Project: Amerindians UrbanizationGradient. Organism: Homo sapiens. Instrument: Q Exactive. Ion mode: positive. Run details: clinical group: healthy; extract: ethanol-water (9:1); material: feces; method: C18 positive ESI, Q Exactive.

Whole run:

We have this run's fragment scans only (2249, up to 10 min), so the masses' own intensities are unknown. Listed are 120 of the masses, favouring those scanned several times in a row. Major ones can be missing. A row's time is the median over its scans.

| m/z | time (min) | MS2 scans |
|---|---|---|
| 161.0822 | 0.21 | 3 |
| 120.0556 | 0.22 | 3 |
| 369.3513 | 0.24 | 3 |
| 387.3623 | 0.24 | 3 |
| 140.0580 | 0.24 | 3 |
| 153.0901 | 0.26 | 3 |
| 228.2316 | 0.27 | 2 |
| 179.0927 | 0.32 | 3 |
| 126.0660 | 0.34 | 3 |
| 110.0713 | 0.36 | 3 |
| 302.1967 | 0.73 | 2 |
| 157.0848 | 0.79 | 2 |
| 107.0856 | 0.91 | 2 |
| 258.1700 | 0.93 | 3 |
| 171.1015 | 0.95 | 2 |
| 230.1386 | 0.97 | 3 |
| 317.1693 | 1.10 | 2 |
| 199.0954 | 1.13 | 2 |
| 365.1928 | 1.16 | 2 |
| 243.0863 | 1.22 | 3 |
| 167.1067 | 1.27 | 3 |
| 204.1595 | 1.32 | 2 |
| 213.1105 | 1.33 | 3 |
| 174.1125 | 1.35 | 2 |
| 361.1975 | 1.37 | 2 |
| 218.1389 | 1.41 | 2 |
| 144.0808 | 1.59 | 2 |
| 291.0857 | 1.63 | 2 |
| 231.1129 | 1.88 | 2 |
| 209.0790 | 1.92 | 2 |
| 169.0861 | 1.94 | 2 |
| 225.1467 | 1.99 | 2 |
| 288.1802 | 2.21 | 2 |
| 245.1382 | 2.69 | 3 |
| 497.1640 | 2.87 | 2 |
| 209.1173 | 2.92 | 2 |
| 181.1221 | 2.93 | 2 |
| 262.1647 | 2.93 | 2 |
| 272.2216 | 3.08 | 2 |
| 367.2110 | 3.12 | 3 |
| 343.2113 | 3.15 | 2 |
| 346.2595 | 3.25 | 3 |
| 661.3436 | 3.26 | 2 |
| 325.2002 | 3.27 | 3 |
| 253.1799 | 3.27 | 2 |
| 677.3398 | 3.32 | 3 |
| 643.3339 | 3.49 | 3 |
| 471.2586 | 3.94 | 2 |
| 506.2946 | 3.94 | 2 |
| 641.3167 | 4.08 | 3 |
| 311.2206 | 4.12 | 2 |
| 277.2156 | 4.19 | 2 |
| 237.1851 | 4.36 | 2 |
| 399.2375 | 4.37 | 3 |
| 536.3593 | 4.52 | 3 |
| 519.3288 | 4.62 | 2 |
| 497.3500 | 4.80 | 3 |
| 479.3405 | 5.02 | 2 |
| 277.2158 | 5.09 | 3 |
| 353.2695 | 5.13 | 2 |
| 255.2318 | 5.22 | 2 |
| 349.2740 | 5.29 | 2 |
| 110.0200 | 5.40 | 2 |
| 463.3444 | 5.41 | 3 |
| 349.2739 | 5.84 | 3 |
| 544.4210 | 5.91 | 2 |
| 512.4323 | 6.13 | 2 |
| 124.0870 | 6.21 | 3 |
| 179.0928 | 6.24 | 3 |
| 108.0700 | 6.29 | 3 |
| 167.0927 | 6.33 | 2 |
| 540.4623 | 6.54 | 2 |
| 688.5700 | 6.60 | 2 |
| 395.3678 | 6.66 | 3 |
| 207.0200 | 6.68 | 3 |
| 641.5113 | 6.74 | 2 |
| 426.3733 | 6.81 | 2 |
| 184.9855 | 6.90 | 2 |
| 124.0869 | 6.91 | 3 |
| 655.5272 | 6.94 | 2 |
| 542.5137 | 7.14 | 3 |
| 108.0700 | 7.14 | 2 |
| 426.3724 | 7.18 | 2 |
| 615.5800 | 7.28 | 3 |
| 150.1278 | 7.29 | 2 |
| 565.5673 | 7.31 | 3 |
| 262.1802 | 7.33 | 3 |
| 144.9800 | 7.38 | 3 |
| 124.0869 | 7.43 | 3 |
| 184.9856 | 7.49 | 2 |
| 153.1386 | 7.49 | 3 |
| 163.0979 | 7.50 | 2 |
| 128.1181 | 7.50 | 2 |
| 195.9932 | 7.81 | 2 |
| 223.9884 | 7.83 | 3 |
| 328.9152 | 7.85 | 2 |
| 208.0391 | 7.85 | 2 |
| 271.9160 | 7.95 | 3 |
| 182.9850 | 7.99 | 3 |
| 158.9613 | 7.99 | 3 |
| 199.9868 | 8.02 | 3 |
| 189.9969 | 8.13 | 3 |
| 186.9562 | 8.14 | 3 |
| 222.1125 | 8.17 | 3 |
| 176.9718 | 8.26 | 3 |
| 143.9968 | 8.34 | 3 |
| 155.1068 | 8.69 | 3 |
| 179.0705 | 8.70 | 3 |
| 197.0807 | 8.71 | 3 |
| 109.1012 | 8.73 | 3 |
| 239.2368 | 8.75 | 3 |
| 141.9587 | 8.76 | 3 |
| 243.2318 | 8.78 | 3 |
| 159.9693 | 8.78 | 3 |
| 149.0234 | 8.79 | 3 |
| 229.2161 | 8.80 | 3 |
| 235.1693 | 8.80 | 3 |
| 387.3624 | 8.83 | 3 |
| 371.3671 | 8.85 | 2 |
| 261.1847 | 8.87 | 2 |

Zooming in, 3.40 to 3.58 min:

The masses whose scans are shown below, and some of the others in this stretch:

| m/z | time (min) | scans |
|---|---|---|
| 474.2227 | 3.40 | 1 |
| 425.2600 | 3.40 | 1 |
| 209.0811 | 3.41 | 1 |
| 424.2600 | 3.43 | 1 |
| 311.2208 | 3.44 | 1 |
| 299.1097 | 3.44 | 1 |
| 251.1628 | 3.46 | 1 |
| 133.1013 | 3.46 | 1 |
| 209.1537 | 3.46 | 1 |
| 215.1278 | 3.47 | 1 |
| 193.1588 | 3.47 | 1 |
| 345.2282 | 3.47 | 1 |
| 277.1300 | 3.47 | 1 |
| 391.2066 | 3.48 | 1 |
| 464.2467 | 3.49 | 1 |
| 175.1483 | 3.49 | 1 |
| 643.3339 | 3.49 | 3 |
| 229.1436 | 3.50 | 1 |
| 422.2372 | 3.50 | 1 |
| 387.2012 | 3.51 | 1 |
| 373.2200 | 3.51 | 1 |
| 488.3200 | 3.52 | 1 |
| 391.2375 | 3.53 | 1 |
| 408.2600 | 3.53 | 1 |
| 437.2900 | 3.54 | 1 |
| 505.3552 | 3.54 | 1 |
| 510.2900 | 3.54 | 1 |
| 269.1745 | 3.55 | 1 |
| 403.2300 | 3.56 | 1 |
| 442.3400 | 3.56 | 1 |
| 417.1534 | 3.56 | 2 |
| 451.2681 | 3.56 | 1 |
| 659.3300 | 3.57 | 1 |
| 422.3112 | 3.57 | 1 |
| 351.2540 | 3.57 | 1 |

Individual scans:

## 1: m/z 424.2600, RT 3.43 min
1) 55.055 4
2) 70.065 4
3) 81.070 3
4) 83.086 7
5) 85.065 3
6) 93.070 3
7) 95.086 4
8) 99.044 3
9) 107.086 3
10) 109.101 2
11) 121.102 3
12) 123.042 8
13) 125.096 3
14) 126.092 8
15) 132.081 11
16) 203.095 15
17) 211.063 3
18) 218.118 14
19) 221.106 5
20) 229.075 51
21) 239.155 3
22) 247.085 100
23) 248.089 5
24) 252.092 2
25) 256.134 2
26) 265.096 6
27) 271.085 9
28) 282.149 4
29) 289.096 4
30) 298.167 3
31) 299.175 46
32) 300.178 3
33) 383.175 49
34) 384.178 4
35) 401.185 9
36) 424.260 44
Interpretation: Small ions: 132.081 C9H10N+, 126.092 C7H12NO+, 83.086 C6H11+. Formula: undetermined. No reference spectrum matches.

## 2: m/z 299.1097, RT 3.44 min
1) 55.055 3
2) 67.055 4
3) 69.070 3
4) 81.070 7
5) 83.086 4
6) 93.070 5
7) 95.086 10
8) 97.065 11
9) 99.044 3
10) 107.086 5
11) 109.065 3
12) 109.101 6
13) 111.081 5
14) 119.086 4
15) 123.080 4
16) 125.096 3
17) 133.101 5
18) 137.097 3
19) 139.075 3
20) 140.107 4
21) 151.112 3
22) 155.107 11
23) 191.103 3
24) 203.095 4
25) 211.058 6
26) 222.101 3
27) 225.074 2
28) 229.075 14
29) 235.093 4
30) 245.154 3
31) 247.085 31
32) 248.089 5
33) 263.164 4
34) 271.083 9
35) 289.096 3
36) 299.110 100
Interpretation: Tentative composition C12H20NaO7+.
Assigned peaks: 55.055 C4H7+ | 67.055 C5H7+ | 69.070 C5H9+ | 81.070 C6H9+ | 83.086 C6H11+ | 93.070 C7H9+ | 95.086 C7H11+ | 97.065 C6H9O+ | 99.044 C5H7O2+ | 107.086 C8H11+ | 109.065 C7H9O+ | 109.101 C8H13+ | 111.081 C7H11O+ | 119.086 C9H11+ | 123.080 C8H11O+ | 125.096 C8H13O+ | 137.097 C9H13O+ | 139.075 C8H11O2+ | 151.112 C10H15O+ | 155.107 C9H15O2+ | 211.058 C8H12NaO5+ | 225.074 C9H14NaO5+ | 299.110 C12H20NaO7+ (precursor)

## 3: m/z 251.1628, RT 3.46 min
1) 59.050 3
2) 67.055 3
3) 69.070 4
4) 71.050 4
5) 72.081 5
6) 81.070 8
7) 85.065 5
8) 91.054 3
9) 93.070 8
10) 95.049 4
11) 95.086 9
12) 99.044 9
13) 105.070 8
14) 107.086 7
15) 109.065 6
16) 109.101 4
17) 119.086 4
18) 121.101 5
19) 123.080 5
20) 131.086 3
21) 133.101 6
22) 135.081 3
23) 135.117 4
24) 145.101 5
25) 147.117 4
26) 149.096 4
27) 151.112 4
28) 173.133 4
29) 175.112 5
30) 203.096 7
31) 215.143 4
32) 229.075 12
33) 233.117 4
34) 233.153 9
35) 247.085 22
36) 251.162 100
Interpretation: Neutral losses: H2O to 233.153, 2 H2O to 215.143. Small ions: 173.133 C13H17+, 151.112 C10H15O+, 149.096 C10H13O+, 147.117 C11H15+, 145.101 C11H13+, 135.117 C10H15+, 135.081 C9H11O+, 131.086 C10H11+, 119.086 C9H11+, 109.101 C8H13+, 109.065 C7H9O+, 107.086 C8H11+, 105.070 C8H9+, 99.044 C5H7O2+, 95.086 C7H11+, 95.049 C6H7O+, 93.070 C7H9+, 91.054 C7H7+, 85.065 C5H9O+, 81.070 C6H9+, 72.081 C4H10N+, 71.050 C4H7O+, 69.070 C5H9+, 67.055 C5H7+, 59.050 C3H7O+. Formula: undetermined. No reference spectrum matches.

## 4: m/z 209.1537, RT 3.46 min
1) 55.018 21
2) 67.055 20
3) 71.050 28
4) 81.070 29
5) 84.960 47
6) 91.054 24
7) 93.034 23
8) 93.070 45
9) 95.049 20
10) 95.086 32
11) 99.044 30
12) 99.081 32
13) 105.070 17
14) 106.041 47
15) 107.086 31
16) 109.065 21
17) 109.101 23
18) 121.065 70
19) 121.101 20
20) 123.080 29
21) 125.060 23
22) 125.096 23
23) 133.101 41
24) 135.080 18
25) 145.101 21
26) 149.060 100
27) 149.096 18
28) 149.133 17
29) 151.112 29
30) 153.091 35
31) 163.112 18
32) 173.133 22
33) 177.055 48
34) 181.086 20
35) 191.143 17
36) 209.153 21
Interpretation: C13H21O2+; most likely C13H20O2 as [M+H]+. No structure assigned.
Assigned peaks: 55.018 C3H3O+ | 67.055 C5H7+ | 71.050 C4H7O+ | 81.070 C6H9+ | 91.054 C7H7+ | 93.034 C6H5O+ | 93.070 C7H9+ | 95.049 C6H7O+ | 95.086 C7H11+ | 99.044 C5H7O2+ | 99.081 C6H11O+ | 105.070 C8H9+ | 106.041 C7H6O+• | 107.086 C8H11+ | 109.065 C7H9O+ | 109.101 C8H13+ | 121.065 C8H9O+ | 123.080 C8H11O+ | 125.060 C7H9O2+ | 125.096 C8H13O+ | 135.080 C9H11O+ | 145.101 C11H13+ | 149.096 C10H13O+ | 149.133 C11H17+ | 151.112 C10H15O+ | 153.091 C9H13O2+ | 163.112 C11H15O+ | 173.133 C13H17+ | 191.143 C13H19O+ | 209.153 C13H21O2+ (precursor)

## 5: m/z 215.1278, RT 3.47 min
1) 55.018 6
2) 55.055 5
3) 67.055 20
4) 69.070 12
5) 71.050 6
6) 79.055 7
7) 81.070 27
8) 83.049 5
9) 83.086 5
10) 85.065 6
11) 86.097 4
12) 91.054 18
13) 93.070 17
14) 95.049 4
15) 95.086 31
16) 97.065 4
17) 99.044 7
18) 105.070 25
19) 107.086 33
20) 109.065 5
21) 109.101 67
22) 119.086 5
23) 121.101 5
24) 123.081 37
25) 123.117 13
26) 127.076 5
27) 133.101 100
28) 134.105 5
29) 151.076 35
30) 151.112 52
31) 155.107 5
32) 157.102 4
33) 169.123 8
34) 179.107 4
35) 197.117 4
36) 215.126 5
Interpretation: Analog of FA 12:2;O2; mass difference -14.0157, -CH2. (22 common, 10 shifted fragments) Formula C11H18O4, [M+H]+. Likely change: one CH2 fewer (demethylated form or lower homolog). The link is tentative.
Assigned peaks: 55.018 C3H3O+ | 55.055 C4H7+ | 67.055 C5H7+ | 69.070 C5H9+ | 71.050 C4H7O+ | 79.055 C6H7+ | 81.070 C6H9+ | 83.049 C5H7O+ | 83.086 C6H11+ | 85.065 C5H9O+ | 91.054 C7H7+ | 93.070 C7H9+ | 95.049 C6H7O+ | 95.086 C7H11+ | 97.065 C6H9O+ | 99.044 C5H7O2+ | 105.070 C8H9+ | 107.086 C8H11+ | 109.065 C7H9O+ | 109.101 C8H13+ | 119.086 C9H11+ | 123.081 C8H11O+ | 123.117 C9H15+ | 127.076 C7H11O2+ | 151.112 C10H15O+ | 169.123 C10H17O2+ | 179.107 C11H15O2+ | 215.126 C11H19O4+ (precursor)

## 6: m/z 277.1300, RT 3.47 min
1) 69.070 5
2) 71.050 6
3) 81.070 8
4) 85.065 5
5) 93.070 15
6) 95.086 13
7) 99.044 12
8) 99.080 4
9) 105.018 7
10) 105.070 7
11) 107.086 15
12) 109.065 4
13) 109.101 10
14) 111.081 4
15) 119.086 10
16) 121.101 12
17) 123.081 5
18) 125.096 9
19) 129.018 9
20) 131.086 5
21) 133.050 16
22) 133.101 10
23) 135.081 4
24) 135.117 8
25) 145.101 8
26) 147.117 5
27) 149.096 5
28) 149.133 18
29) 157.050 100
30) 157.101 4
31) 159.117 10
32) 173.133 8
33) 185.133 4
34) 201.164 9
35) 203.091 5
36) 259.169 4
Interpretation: Small ions: 173.133 C13H17+, 159.117 C12H15+, 149.096 C10H13O+, 147.117 C11H15+, 145.101 C11H13+, 135.117 C10H15+, 125.096 C8H13O+, 119.086 C9H11+, 109.101 C8H13+, 107.086 C8H11+, 105.070 C8H9+, 105.018 C3H5O4+, 99.044 C5H7O2+, 95.086 C7H11+, 93.070 C7H9+, 81.070 C6H9+, 71.050 C4H7O+, 69.070 C5H9+. Formula: undetermined. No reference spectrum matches.

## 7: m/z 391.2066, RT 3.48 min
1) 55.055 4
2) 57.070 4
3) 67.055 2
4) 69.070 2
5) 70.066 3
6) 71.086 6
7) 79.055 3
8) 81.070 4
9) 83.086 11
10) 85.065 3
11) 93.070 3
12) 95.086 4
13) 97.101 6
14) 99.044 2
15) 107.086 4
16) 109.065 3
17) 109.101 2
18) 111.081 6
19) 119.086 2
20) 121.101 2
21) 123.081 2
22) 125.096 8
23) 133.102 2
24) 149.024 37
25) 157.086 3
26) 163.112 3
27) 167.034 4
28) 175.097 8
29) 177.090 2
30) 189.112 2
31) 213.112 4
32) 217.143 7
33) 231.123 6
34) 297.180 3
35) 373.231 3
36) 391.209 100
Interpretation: Tentative composition C20H32NaO6+.
Assigned peaks: 55.055 C4H7+ | 57.070 C4H9+ | 67.055 C5H7+ | 69.070 C5H9+ | 71.086 C5H11+ | 79.055 C6H7+ | 81.070 C6H9+ | 83.086 C6H11+ | 85.065 C5H9O+ | 93.070 C7H9+ | 95.086 C7H11+ | 97.101 C7H13+ | 99.044 C5H7O2+ | 107.086 C8H11+ | 109.065 C7H9O+ | 109.101 C8H13+ | 111.081 C7H11O+ | 119.086 C9H11+ | 123.081 C8H11O+ | 125.096 C8H13O+ | 149.024 C8H5O3+ | 157.086 C8H13O3+ | 163.112 C11H15O+ | 167.034 C8H7O4+ | 175.097 C8H15O4+ | 177.090 C9H14NaO2+ | 189.112 C9H17O4+ | 213.112 C11H17O4+ | 217.143 C11H21O4+ | 231.123 C11H19O5+ | 391.209 C20H32NaO6+ (precursor)

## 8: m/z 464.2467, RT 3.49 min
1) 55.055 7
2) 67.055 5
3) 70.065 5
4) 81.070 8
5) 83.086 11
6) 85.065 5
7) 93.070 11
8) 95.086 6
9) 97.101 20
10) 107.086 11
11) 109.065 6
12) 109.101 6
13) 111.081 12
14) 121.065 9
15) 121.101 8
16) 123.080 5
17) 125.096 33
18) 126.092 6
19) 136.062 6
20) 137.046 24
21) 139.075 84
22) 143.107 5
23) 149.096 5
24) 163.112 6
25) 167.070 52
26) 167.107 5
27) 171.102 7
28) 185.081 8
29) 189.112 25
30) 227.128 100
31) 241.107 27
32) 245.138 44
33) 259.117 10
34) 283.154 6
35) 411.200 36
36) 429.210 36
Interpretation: Tentative composition C21H38NO10+.
Assigned peaks: 55.055 C4H7+ | 67.055 C5H7+ | 81.070 C6H9+ | 83.086 C6H11+ | 85.065 C5H9O+ | 93.070 C7H9+ | 95.086 C7H11+ | 97.101 C7H13+ | 107.086 C8H11+ | 109.065 C7H9O+ | 109.101 C8H13+ | 111.081 C7H11O+ | 121.065 C8H9O+ | 123.080 C8H11O+ | 125.096 C8H13O+ | 139.075 C8H11O2+ | 143.107 C8H15O2+ | 149.096 C10H13O+ | 163.112 C11H15O+ | 167.070 C9H11O3+ | 167.107 C10H15O2+ | 171.102 C9H15O3+ | 185.081 C9H13O4+ | 189.112 C9H17O4+ | 227.128 C12H19O4+ | 241.107 C12H17O5+ | 245.138 C12H21O5+ | 259.117 C12H19O6+ | 283.154 C15H23O5+ | 411.200 C21H31O8+ | 429.210 C21H33O9+

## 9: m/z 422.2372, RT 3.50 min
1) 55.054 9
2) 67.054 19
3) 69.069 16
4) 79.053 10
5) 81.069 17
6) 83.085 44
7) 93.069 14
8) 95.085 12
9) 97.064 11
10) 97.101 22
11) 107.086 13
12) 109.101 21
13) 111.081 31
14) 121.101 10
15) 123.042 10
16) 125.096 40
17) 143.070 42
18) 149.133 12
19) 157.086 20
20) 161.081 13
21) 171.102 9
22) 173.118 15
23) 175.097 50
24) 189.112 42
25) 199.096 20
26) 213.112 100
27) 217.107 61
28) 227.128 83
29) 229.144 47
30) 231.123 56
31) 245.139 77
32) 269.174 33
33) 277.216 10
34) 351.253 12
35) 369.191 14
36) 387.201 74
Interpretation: Tentative composition C19H36NO9+.
Assigned peaks: 55.054 C4H7+ | 67.054 C5H7+ | 69.069 C5H9+ | 79.053 C6H7+ | 81.069 C6H9+ | 83.085 C6H11+ | 97.101 C7H13+ | 107.086 C8H11+ | 109.101 C8H13+ | 111.081 C7H11O+ | 125.096 C8H13O+ | 143.070 C7H11O3+ | 149.133 C11H17+ | 157.086 C8H13O3+ | 161.081 C7H13O4+ | 171.102 C9H15O3+ | 173.118 C9H17O3+ | 175.097 C8H15O4+ | 189.112 C9H17O4+ | 199.096 C10H15O4+ | 213.112 C11H17O4+ | 217.107 C10H17O5+ | 227.128 C12H19O4+ | 229.144 C12H21O4+ | 231.123 C11H19O5+ | 245.139 C12H21O5+ | 269.174 C15H25O4+ | 277.216 C18H29O2+ | 369.191 C19H29O7+ | 387.201 C19H31O8+

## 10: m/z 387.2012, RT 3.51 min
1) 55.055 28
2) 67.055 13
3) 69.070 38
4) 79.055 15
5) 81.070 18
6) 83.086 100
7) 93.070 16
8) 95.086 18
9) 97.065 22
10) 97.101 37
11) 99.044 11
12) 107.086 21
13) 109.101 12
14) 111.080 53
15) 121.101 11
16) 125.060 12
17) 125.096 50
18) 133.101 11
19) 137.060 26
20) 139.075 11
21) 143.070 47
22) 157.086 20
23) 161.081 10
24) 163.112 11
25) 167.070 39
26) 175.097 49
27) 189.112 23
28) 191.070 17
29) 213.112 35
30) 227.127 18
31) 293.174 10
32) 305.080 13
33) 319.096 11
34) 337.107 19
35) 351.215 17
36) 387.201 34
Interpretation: C19H31O8+; most likely C19H30O8 as [M+H]+. No structure assigned.
Assigned peaks: 55.055 C4H7+ | 67.055 C5H7+ | 69.070 C5H9+ | 79.055 C6H7+ | 81.070 C6H9+ | 83.086 C6H11+ | 93.070 C7H9+ | 95.086 C7H11+ | 97.065 C6H9O+ | 97.101 C7H13+ | 99.044 C5H7O2+ | 107.086 C8H11+ | 109.101 C8H13+ | 111.080 C7H11O+ | 125.060 C7H9O2+ | 125.096 C8H13O+ | 137.060 C8H9O2+ | 139.075 C8H11O2+ | 143.070 C7H11O3+ | 157.086 C8H13O3+ | 161.081 C7H13O4+ | 163.112 C11H15O+ | 167.070 C9H11O3+ | 175.097 C8H15O4+ | 189.112 C9H17O4+ | 191.070 C11H11O3+ | 213.112 C11H17O4+ | 227.127 C12H19O4+ | 293.174 C17H25O4+ | 387.201 C19H31O8+ (precursor)

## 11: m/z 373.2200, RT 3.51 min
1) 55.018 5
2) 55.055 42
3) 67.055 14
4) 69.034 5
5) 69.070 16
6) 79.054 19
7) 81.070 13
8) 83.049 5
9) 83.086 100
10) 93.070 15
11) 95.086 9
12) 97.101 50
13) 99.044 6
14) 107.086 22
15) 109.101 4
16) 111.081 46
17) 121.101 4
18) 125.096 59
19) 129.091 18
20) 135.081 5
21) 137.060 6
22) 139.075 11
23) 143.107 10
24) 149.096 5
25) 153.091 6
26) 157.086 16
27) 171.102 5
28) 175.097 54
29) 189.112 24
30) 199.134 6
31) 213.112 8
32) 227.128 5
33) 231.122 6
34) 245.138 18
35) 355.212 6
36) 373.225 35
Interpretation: Tentative composition C19H33O7+.
Assigned peaks: 55.018 C3H3O+ | 55.055 C4H7+ | 67.055 C5H7+ | 69.034 C4H5O+ | 69.070 C5H9+ | 79.054 C6H7+ | 81.070 C6H9+ | 83.049 C5H7O+ | 83.086 C6H11+ | 93.070 C7H9+ | 95.086 C7H11+ | 97.101 C7H13+ | 99.044 C5H7O2+ | 107.086 C8H11+ | 109.101 C8H13+ | 111.081 C7H11O+ | 125.096 C8H13O+ | 129.091 C7H13O2+ | 135.081 C9H11O+ | 137.060 C8H9O2+ | 139.075 C8H11O2+ | 143.107 C8H15O2+ | 149.096 C10H13O+ | 153.091 C9H13O2+ | 157.086 C8H13O3+ | 171.102 C9H15O3+ | 175.097 C8H15O4+ | 189.112 C9H17O4+ | 199.134 C11H19O3+ | 213.112 C11H17O4+ | 227.128 C12H19O4+ | 231.122 C11H19O5+ | 245.138 C12H21O5+ | 355.212 C19H31O6+ | 373.225 C19H33O7+ (precursor)

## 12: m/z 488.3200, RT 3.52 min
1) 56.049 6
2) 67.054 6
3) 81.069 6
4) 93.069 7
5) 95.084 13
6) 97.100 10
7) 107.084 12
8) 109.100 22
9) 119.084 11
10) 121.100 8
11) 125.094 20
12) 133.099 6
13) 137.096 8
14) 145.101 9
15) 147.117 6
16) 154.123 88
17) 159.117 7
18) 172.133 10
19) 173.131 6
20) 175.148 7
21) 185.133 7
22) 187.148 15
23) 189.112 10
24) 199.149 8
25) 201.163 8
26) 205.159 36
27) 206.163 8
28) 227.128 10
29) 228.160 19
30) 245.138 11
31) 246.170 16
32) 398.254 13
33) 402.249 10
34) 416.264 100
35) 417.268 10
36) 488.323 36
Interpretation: Small ions: 159.117 C12H15+, 147.117 C11H15+, 145.101 C11H13+, 67.054 C5H7+, 56.049 C3H6N+. Formula: undetermined. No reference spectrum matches.

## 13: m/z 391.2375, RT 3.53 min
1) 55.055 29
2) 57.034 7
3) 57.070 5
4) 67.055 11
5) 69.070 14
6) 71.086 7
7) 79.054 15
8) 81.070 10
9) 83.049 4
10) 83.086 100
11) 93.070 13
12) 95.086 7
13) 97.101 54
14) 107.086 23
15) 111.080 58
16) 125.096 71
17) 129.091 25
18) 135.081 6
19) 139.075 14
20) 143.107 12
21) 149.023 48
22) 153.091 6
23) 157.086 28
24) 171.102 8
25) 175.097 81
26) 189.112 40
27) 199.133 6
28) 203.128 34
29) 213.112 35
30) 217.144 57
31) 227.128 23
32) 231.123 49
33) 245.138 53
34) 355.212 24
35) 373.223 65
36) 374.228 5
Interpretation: Small ions: 171.102 C9H15O3+, 157.086 C8H13O3+, 135.081 C9H11O+, 107.086 C8H11+, 97.101 C7H13+, 95.086 C7H11+, 93.070 C7H9+, 83.086 C6H11+, 81.070 C6H9+, 79.054 C6H7+, 71.086 C5H11+, 69.070 C5H9+, 67.055 C5H7+, 57.034 C3H5O+, 55.055 C4H7+. Formula candidates: C17H35N4O4S+, score 0.36. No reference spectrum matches.

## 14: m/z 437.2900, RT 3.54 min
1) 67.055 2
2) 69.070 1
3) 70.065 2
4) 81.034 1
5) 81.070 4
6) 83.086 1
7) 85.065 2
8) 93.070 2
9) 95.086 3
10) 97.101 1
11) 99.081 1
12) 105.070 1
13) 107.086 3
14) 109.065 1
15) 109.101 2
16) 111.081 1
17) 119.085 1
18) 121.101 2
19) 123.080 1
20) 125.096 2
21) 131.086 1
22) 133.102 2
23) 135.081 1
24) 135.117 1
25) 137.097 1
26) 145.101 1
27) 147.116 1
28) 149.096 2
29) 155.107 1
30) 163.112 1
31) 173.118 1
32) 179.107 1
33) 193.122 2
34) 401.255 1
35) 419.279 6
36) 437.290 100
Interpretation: Neutral losses: H2O to 419.279. Small ions: 173.118 C9H17O3+, 163.112 C11H15O+, 149.096 C10H13O+, 147.116 C11H15+, 145.101 C11H13+, 137.097 C9H13O+, 135.117 C10H15+, 131.086 C10H11+, 119.085 C9H11+, 111.081 C7H11O+, 109.101 C8H13+, 109.065 C7H9O+, 107.086 C8H11+, 105.070 C8H9+, 99.081 C6H11O+, 97.101 C7H13+, 95.086 C7H11+, 93.070 C7H9+, 85.065 C5H9O+, 83.086 C6H11+, 81.070 C6H9+, 81.034 C5H5O+, 70.065 C4H8N+, 69.070 C5H9+, 67.055 C5H7+. Commonly read as 70.065 (proline immonium), though other structures fit. Formula: undetermined. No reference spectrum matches.

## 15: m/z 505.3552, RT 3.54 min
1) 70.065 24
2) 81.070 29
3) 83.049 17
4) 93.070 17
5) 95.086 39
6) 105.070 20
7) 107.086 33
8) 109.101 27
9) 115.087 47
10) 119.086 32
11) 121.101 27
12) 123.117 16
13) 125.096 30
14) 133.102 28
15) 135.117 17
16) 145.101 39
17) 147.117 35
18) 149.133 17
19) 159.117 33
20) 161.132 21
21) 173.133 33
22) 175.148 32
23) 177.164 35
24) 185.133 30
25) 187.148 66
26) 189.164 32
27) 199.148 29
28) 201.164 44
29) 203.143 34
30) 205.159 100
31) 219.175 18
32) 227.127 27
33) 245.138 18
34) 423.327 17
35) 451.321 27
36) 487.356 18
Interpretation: Small ions: 173.133 C13H17+, 161.132 C12H17+, 159.117 C12H15+, 149.133 C11H17+, 147.117 C11H15+, 145.101 C11H13+, 135.117 C10H15+, 125.096 C8H13O+, 123.117 C9H15+, 119.086 C9H11+, 115.087 C5H11N2O+, 109.101 C8H13+, 107.086 C8H11+, 105.070 C8H9+, 95.086 C7H11+, 93.070 C7H9+, 83.049 C5H7O+, 81.070 C6H9+, 70.065 C4H8N+. Commonly read as 70.065 (proline immonium), though other structures fit. Formula: undetermined. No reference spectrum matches.

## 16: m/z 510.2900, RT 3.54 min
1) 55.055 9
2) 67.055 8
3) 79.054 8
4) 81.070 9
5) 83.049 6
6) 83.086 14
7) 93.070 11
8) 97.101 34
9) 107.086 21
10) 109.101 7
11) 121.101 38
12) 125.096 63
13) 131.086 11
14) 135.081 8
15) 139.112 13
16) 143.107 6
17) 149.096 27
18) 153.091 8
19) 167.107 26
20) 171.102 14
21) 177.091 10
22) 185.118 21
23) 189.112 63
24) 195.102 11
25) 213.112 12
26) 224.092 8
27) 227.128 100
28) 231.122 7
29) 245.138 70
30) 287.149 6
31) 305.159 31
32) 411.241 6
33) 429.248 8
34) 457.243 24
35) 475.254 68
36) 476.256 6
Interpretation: C23H44NO11+; most likely C23H40O11 as [M+NH4]+. No structure assigned.
Assigned peaks: 55.055 C4H7+ | 67.055 C5H7+ | 79.054 C6H7+ | 81.070 C6H9+ | 83.049 C5H7O+ | 83.086 C6H11+ | 93.070 C7H9+ | 97.101 C7H13+ | 107.086 C8H11+ | 109.101 C8H13+ | 125.096 C8H13O+ | 131.086 C10H11+ | 135.081 C9H11O+ | 139.112 C9H15O+ | 143.107 C8H15O2+ | 149.096 C10H13O+ | 153.091 C9H13O2+ | 167.107 C10H15O2+ | 171.102 C9H15O3+ | 177.091 C11H13O2+ | 185.118 C10H17O3+ | 189.112 C9H17O4+ | 195.102 C11H15O3+ | 213.112 C11H17O4+ | 224.092 C11H14NO4+ | 227.128 C12H19O4+ | 231.122 C11H19O5+ | 245.138 C12H21O5+ | 287.149 C14H23O6+ | 305.159 C14H25O7+ | 429.248 C22H37O8+ | 457.243 C23H37O9+ | 475.254 C23H39O10+

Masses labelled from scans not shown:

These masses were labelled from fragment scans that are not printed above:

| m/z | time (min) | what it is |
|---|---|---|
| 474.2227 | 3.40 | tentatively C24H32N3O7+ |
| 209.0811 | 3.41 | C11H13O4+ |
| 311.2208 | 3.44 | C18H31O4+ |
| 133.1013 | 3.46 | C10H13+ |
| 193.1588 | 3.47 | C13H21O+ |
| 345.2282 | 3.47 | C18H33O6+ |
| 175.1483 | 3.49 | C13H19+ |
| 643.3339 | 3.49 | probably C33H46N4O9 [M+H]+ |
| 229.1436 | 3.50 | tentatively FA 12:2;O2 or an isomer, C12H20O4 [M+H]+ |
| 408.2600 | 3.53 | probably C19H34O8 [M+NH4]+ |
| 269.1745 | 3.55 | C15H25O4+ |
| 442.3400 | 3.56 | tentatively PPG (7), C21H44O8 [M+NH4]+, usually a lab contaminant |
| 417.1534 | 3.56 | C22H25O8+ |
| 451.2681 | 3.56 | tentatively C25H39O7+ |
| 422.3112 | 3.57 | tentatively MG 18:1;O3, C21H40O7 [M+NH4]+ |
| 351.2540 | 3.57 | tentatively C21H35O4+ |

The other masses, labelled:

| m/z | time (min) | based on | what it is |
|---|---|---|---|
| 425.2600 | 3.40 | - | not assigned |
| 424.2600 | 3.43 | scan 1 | not assigned |
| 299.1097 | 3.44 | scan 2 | tentatively C12H20NaO7+ |
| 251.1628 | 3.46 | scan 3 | not assigned |
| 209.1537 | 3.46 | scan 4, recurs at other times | probably C13H20O2 [M+H]+ (perhaps background, or a peak's tail) |
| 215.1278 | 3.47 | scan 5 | probably C11H18O4 [M+H]+ |
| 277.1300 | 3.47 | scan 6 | not assigned |
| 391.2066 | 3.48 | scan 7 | tentatively C20H32NaO6+ |
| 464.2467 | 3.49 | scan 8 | tentatively C21H38NO10+ |
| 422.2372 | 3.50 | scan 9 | tentatively C19H36NO9+ |
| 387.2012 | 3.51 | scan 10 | probably C19H30O8 [M+H]+ |
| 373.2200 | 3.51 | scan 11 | tentatively C19H33O7+ |
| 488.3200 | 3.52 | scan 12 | not assigned |
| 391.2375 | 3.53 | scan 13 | not assigned |
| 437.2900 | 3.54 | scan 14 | not assigned |
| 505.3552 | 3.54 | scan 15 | not assigned |
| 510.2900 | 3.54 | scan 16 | probably C23H40O11 [M+NH4]+ |
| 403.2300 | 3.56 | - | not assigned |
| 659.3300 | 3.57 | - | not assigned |